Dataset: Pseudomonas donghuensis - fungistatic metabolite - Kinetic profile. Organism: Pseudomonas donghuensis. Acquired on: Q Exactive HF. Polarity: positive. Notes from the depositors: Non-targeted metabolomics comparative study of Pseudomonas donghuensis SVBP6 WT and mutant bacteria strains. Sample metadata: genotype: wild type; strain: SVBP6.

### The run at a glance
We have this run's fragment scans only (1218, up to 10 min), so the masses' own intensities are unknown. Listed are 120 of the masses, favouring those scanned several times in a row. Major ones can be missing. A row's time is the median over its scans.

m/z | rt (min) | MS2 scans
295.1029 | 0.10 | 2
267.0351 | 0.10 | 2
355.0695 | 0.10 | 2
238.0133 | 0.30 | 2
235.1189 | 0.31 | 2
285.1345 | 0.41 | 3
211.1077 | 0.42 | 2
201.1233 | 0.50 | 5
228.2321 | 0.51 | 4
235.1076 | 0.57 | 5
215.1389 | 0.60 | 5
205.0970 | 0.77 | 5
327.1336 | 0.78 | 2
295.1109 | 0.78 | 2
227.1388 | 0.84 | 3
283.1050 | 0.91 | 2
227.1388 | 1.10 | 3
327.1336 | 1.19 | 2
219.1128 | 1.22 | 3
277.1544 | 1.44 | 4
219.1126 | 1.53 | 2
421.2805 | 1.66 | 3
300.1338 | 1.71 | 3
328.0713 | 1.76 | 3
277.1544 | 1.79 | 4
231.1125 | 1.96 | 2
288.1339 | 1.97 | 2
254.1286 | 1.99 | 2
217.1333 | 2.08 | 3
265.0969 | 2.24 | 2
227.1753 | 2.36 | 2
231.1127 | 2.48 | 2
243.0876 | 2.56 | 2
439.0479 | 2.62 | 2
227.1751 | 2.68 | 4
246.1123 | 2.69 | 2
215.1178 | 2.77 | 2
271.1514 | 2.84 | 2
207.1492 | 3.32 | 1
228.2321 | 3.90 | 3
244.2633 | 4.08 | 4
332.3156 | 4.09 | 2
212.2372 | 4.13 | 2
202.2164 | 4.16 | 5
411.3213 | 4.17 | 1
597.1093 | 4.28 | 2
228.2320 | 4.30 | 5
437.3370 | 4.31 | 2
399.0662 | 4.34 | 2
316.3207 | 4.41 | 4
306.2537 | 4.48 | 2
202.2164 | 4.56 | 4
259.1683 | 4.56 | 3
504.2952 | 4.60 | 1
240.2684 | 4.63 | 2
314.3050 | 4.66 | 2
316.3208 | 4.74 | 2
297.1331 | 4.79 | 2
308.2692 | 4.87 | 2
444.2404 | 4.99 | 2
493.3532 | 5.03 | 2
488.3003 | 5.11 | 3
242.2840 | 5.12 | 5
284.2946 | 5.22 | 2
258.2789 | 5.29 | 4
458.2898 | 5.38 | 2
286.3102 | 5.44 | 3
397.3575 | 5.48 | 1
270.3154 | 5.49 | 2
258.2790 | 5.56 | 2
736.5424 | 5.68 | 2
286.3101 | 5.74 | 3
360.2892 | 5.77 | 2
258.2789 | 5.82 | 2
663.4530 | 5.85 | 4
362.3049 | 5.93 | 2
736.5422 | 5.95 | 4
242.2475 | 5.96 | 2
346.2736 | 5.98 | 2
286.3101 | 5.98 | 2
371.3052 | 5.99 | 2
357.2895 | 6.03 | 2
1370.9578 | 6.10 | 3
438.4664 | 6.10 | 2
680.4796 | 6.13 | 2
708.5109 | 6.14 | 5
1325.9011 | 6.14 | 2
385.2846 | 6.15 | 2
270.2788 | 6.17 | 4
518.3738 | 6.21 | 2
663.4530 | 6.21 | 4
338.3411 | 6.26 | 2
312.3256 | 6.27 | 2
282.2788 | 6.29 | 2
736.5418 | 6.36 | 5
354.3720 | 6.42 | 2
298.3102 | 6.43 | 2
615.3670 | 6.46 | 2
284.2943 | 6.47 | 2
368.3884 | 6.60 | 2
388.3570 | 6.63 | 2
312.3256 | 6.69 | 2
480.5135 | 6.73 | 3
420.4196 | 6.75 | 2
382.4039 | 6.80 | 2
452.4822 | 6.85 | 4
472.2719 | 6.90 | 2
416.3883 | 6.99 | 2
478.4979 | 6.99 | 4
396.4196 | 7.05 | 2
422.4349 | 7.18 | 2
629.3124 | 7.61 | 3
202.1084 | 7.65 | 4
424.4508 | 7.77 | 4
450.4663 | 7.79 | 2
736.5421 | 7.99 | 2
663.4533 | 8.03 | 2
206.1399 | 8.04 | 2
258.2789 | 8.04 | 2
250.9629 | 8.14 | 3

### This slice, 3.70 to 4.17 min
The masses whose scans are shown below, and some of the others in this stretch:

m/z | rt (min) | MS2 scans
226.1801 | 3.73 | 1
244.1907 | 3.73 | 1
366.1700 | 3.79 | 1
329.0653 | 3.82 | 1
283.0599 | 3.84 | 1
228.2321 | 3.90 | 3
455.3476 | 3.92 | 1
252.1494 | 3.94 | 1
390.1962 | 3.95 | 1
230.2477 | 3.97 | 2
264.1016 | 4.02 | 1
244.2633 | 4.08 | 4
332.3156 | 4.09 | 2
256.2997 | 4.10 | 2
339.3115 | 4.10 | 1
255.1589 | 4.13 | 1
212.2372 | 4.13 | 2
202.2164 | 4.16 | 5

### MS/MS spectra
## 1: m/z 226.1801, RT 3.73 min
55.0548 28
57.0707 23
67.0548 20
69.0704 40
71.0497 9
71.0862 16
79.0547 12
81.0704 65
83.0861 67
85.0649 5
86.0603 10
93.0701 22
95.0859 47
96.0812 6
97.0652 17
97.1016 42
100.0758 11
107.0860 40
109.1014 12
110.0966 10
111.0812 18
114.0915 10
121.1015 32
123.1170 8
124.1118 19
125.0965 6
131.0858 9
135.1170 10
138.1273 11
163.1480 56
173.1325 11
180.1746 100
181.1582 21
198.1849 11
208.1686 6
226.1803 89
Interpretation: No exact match. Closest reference: FA 13:1;O2 ([M+H-H2O]+ 227.1642), shifted by -0.9840 (+HN -O). Ion formula C13H24NO2+. Probably O replaced by NH (such as acid to amide); the site is not known. The scaffold is a hypothesis.
Peaks:
  226.1803 precursor
  181.1582 C12H21O+ (loss of CH3NO)
  180.1746 C12H22N+ (loss of CH2O2)
  163.1480 C12H19+ (loss of CH5NO2)
  138.1273 C9H16N+ (loss of C4H8O2)
  135.1170 C10H15+ (loss of C3H9NO2)
  125.0965 C8H13O+
  124.1118 C8H14N+
  123.1170 C9H15+
  121.1015 C9H13+
  114.0915 C6H12NO+
  111.0812 C7H11O+
  110.0966 C7H12N+
  109.1014 C8H13+
  107.0860 C8H11+
  100.0758 C5H10NO+
  97.1016 C7H13+
  97.0652 C6H9O+
  96.0812 C6H10N+
  95.0859 C7H11+
  93.0701 C7H9+
  85.0649 C5H9O+
  83.0861 C6H11+
  81.0704 C6H9+
  79.0547 C6H7+
  71.0862 C5H11+
  71.0497 C4H7O+
  69.0704 C5H9+
  67.0548 C5H7+
  57.0707 C4H9+
  55.0548 C4H7+

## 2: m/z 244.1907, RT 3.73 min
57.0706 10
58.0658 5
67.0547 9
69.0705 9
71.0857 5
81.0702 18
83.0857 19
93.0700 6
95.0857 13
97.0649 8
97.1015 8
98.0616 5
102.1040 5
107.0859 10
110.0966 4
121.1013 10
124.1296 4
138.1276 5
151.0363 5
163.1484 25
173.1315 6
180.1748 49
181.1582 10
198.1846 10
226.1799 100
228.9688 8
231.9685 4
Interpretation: Ion C13H26NO3+, likely [M+H]+ of C13H25NO3; structure open. Estimated probability 0.96. Likely class: Fatty Acyls.
Chance of each structure for C13H25NO3 [M+H]+:
  13-amino-13-oxotridecanoic acid, NC(=O)CCCCCCCCCCCC(=O)O (in silico): 21%
  none of these: 79%
Peaks:
  226.1799 C13H24NO2+ (loss of H2O)
  198.1846 C12H24NO+ (loss of CH2O2)
  181.1582 C12H21O+ (loss of CH5NO2)
  180.1748 C12H22N+ (loss of CH2O2 + H2O)
  163.1484 C12H19+
  138.1276 C9H16N+
  121.1013 C9H13+
  110.0966 C7H12N+
  107.0859 C8H11+
  97.1015 C7H13+
  97.0649 C6H9O+
  95.0857 C7H11+
  93.0700 C7H9+
  83.0857 C6H11+
  81.0702 C6H9+
  71.0857 C5H11+
  69.0705 C5H9+
  67.0547 C5H7+
  58.0658 C3H8N+
  57.0706 C4H9+

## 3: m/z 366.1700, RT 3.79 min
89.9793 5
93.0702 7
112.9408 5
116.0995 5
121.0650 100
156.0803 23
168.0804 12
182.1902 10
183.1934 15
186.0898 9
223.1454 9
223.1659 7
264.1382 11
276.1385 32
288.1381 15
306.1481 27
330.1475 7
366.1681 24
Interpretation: Composition C22H24NO4+; not identified further. Estimated probability 0.95.
Peaks:
  366.1681 precursor
  306.1481 C20H20NO2+ (loss of C2H4O2)
  288.1381 C20H18NO+ (loss of C2H6O3)
  276.1385 C19H18NO+ (loss of C3H6O3)
  264.1382 C18H18NO+
  168.0804 C12H10N+
  156.0803 C11H10N+
  121.0650 C8H9O+
  93.0702 C7H9+

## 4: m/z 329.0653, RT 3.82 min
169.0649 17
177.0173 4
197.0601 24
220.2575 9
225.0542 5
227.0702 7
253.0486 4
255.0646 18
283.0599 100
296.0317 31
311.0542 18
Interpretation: Ion C17H13O7+, likely [M+H]+ of C17H12O7; structure open. Estimated probability 0.95.
Peaks:
  283.0599 C16H11O5+ (loss of CH2O2)
  255.0646 C15H11O4+ (loss of C2H2O3)
  227.0702 C14H11O3+
  225.0542 C14H9O3+
  197.0601 C13H9O2+
  169.0649 C12H9O+

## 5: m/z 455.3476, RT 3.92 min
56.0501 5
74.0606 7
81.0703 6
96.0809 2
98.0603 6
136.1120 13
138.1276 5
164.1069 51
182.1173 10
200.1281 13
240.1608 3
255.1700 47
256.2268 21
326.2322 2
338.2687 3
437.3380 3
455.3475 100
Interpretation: Composition C25H47N2O5+; not identified further. Estimated probability 0.98.
Peaks:
  455.3475 precursor
  437.3380 C25H45N2O4+ (loss of H2O)
  338.2687 C20H36NO3+
  326.2322 C18H32NO4+
  256.2268 C15H30NO2+
  255.1700 C13H23N2O3+
  200.1281 C10H18NO3+
  182.1173 C10H16NO2+
  164.1069 C10H14NO+
  138.1276 C9H16N+
  136.1120 C9H14N+
  98.0603 C5H8NO+
  96.0809 C6H10N+
  81.0703 C6H9+
  74.0606 C3H8NO+
  56.0501 C3H6N+

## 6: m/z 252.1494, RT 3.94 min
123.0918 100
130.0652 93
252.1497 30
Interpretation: Ion C16H18N3+, likely [M+H]+ of C16H17N3; structure open. Estimated probability 0.99. Likely class: Indoles and derivatives.
Peaks:
  252.1497 precursor
  130.0652 C9H8N+
  123.0918 C7H11N2+

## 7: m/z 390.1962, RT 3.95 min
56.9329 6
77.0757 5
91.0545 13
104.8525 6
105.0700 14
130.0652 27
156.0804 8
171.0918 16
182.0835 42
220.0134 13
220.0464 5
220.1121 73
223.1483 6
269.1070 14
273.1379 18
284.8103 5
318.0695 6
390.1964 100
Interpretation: Composition C27H24N3+; not identified further. Estimated probability 0.92.
Peaks:
  390.1964 precursor
  273.1379 C19H17N2+
  269.1070 C19H13N2+
  223.1483 C17H19+
  220.1121 C16H14N+
  182.0835 C12H10N2+•
  171.0918 C11H11N2+
  156.0804 C11H10N+
  130.0652 C9H8N+
  105.0700 C8H9+
  91.0545 C7H7+

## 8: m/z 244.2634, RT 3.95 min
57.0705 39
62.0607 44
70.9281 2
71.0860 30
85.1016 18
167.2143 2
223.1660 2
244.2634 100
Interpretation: Ion C15H34NO+, likely [M+H]+ of C15H33NO; structure open. Estimated probability 0.99.
Chance of each structure for C15H33NO [M+H]+:
  2-(tridecan-2-ylamino)ethanol, CCCCCCCCCCCC(C)NCCO: 16%
  none of these: 84%
Peaks:
  244.2634 precursor
  85.1016 C6H13+
  71.0860 C5H11+
  62.0607 C2H8NO+
  57.0705 C4H9+

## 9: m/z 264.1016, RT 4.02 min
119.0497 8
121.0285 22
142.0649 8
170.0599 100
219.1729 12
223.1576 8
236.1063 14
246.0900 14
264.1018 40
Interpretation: Ion C17H14NO2+, likely [M+H]+ of C17H13NO2; structure open. Estimated probability 0.94.
Peaks:
  264.1018 precursor
  236.1063 C16H14NO+ (loss of CO)
  170.0599 C11H8NO+ (loss of C6H6O)
  142.0649 C10H8N+
  121.0285 C7H5O2+
  119.0497 C8H7O+

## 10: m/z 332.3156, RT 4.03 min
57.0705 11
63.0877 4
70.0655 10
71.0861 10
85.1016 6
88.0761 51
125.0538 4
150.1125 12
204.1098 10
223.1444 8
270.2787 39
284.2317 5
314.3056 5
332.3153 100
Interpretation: Composition C19H42NO3+; not identified further. Estimated probability 0.99. Likely class: Organonitrogen compounds.
Peaks:
  332.3153 precursor
  314.3056 C19H40NO2+ (loss of H2O)
  270.2787 C17H36NO+ (loss of C2H6O2)
  150.1125 C6H16NO3+
  88.0761 C4H10NO+
  85.1016 C6H13+
  71.0861 C5H11+
  70.0655 C4H8N+
  57.0705 C4H9+

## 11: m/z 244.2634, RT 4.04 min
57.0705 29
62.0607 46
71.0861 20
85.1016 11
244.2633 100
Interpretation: Ion C15H34NO+, likely [M+H]+ of C15H33NO; structure open. Estimated probability 0.99.
Chance of each structure for C15H33NO [M+H]+:
  2-(tridecan-2-ylamino)ethanol, CCCCCCCCCCCC(C)NCCO: 16%
  none of these: 84%
Peaks:
  244.2633 precursor
  85.1016 C6H13+
  71.0861 C5H11+
  62.0607 C2H8NO+
  57.0705 C4H9+

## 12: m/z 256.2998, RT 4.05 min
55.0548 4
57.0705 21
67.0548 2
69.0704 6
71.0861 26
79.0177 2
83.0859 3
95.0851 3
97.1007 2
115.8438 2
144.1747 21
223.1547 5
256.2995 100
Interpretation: Composition C17H38N+; not identified further. Estimated probability 1.00. Likely class: Organonitrogen compounds.
Peaks:
  256.2995 precursor
  144.1747 C9H22N+
  97.1007 C7H13+
  83.0859 C6H11+
  71.0861 C5H11+
  69.0704 C5H9+
  57.0705 C4H9+
  55.0548 C4H7+

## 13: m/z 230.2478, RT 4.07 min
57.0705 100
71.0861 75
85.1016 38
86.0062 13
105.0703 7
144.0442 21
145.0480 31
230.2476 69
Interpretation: Composition C14H32NO+; not identified further. Estimated probability 1.00.
Peaks:
  230.2476 precursor
  85.1016 C6H13+
  71.0861 C5H11+
  57.0705 C4H9+

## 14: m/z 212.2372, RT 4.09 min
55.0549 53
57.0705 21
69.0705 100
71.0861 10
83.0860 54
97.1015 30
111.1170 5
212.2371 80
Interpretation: Composition C14H30N+; not identified further. Estimated probability 1.00.
Peaks:
  212.2371 precursor
  111.1170 C8H15+
  97.1015 C7H13+
  83.0860 C6H11+
  71.0861 C5H11+
  69.0705 C5H9+
  57.0705 C4H9+
  55.0549 C4H7+

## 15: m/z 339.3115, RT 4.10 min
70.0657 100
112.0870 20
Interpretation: Ion C19H39N4O+, likely [M+H]+ of C19H38N4O; structure open. Estimated probability 0.90.
Peaks:
  112.0870 C5H10N3+
  70.0657 C4H8N+

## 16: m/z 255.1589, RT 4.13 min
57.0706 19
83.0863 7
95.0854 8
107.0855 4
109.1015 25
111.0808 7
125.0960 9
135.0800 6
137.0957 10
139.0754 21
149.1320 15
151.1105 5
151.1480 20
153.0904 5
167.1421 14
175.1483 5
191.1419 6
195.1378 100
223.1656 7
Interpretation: Ion C14H23O4+, likely [M+H]+ of C14H22O4; structure open. Estimated probability 0.90.
Peaks:
  195.1378 C12H19O2+ (loss of C2H4O2)
  175.1483 C13H19+ (loss of CH4O4)
  153.0904 C9H13O2+
  151.1480 C11H19+
  149.1320 C11H17+
  139.0754 C8H11O2+
  137.0957 C9H13O+
  135.0800 C9H11O+
  125.0960 C8H13O+
  111.0808 C7H11O+
  109.1015 C8H13+
  107.0855 C8H11+
  95.0854 C7H11+
  83.0863 C6H11+
  57.0706 C4H9+

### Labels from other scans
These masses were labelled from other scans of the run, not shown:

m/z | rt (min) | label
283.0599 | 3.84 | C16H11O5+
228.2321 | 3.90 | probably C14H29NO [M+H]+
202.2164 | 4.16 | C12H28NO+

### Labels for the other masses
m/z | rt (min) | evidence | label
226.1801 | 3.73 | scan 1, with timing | probably [M+H-H2O]+ of the molecule that gives 244.1907 (C13H25NO3)
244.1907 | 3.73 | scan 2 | probably C13H25NO3 [M+H]+
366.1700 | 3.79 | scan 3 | C22H24NO4+
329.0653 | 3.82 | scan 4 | probably C17H12O7 [M+H]+
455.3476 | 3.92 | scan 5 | C25H47N2O5+
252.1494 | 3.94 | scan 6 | probably C16H17N3 [M+H]+
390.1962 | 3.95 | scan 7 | C27H24N3+
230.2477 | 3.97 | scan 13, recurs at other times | C14H32NO+ (perhaps background, or a peak's tail)
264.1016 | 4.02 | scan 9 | probably C17H13NO2 [M+H]+
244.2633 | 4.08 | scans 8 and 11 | probably C15H33NO [M+H]+
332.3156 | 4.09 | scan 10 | C19H42NO3+
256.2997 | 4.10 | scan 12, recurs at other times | C17H38N+ (perhaps background, or a peak's tail)
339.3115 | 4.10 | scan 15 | probably C19H38N4O [M+H]+
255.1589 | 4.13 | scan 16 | probably C14H22O4 [M+H]+
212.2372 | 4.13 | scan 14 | C14H30N+

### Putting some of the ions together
- At 3.73 min, 2 masses probably come from one molecule, C13H25NO3: 244.1907 [M+H]+ and 226.1801 [M+H-H2O]+.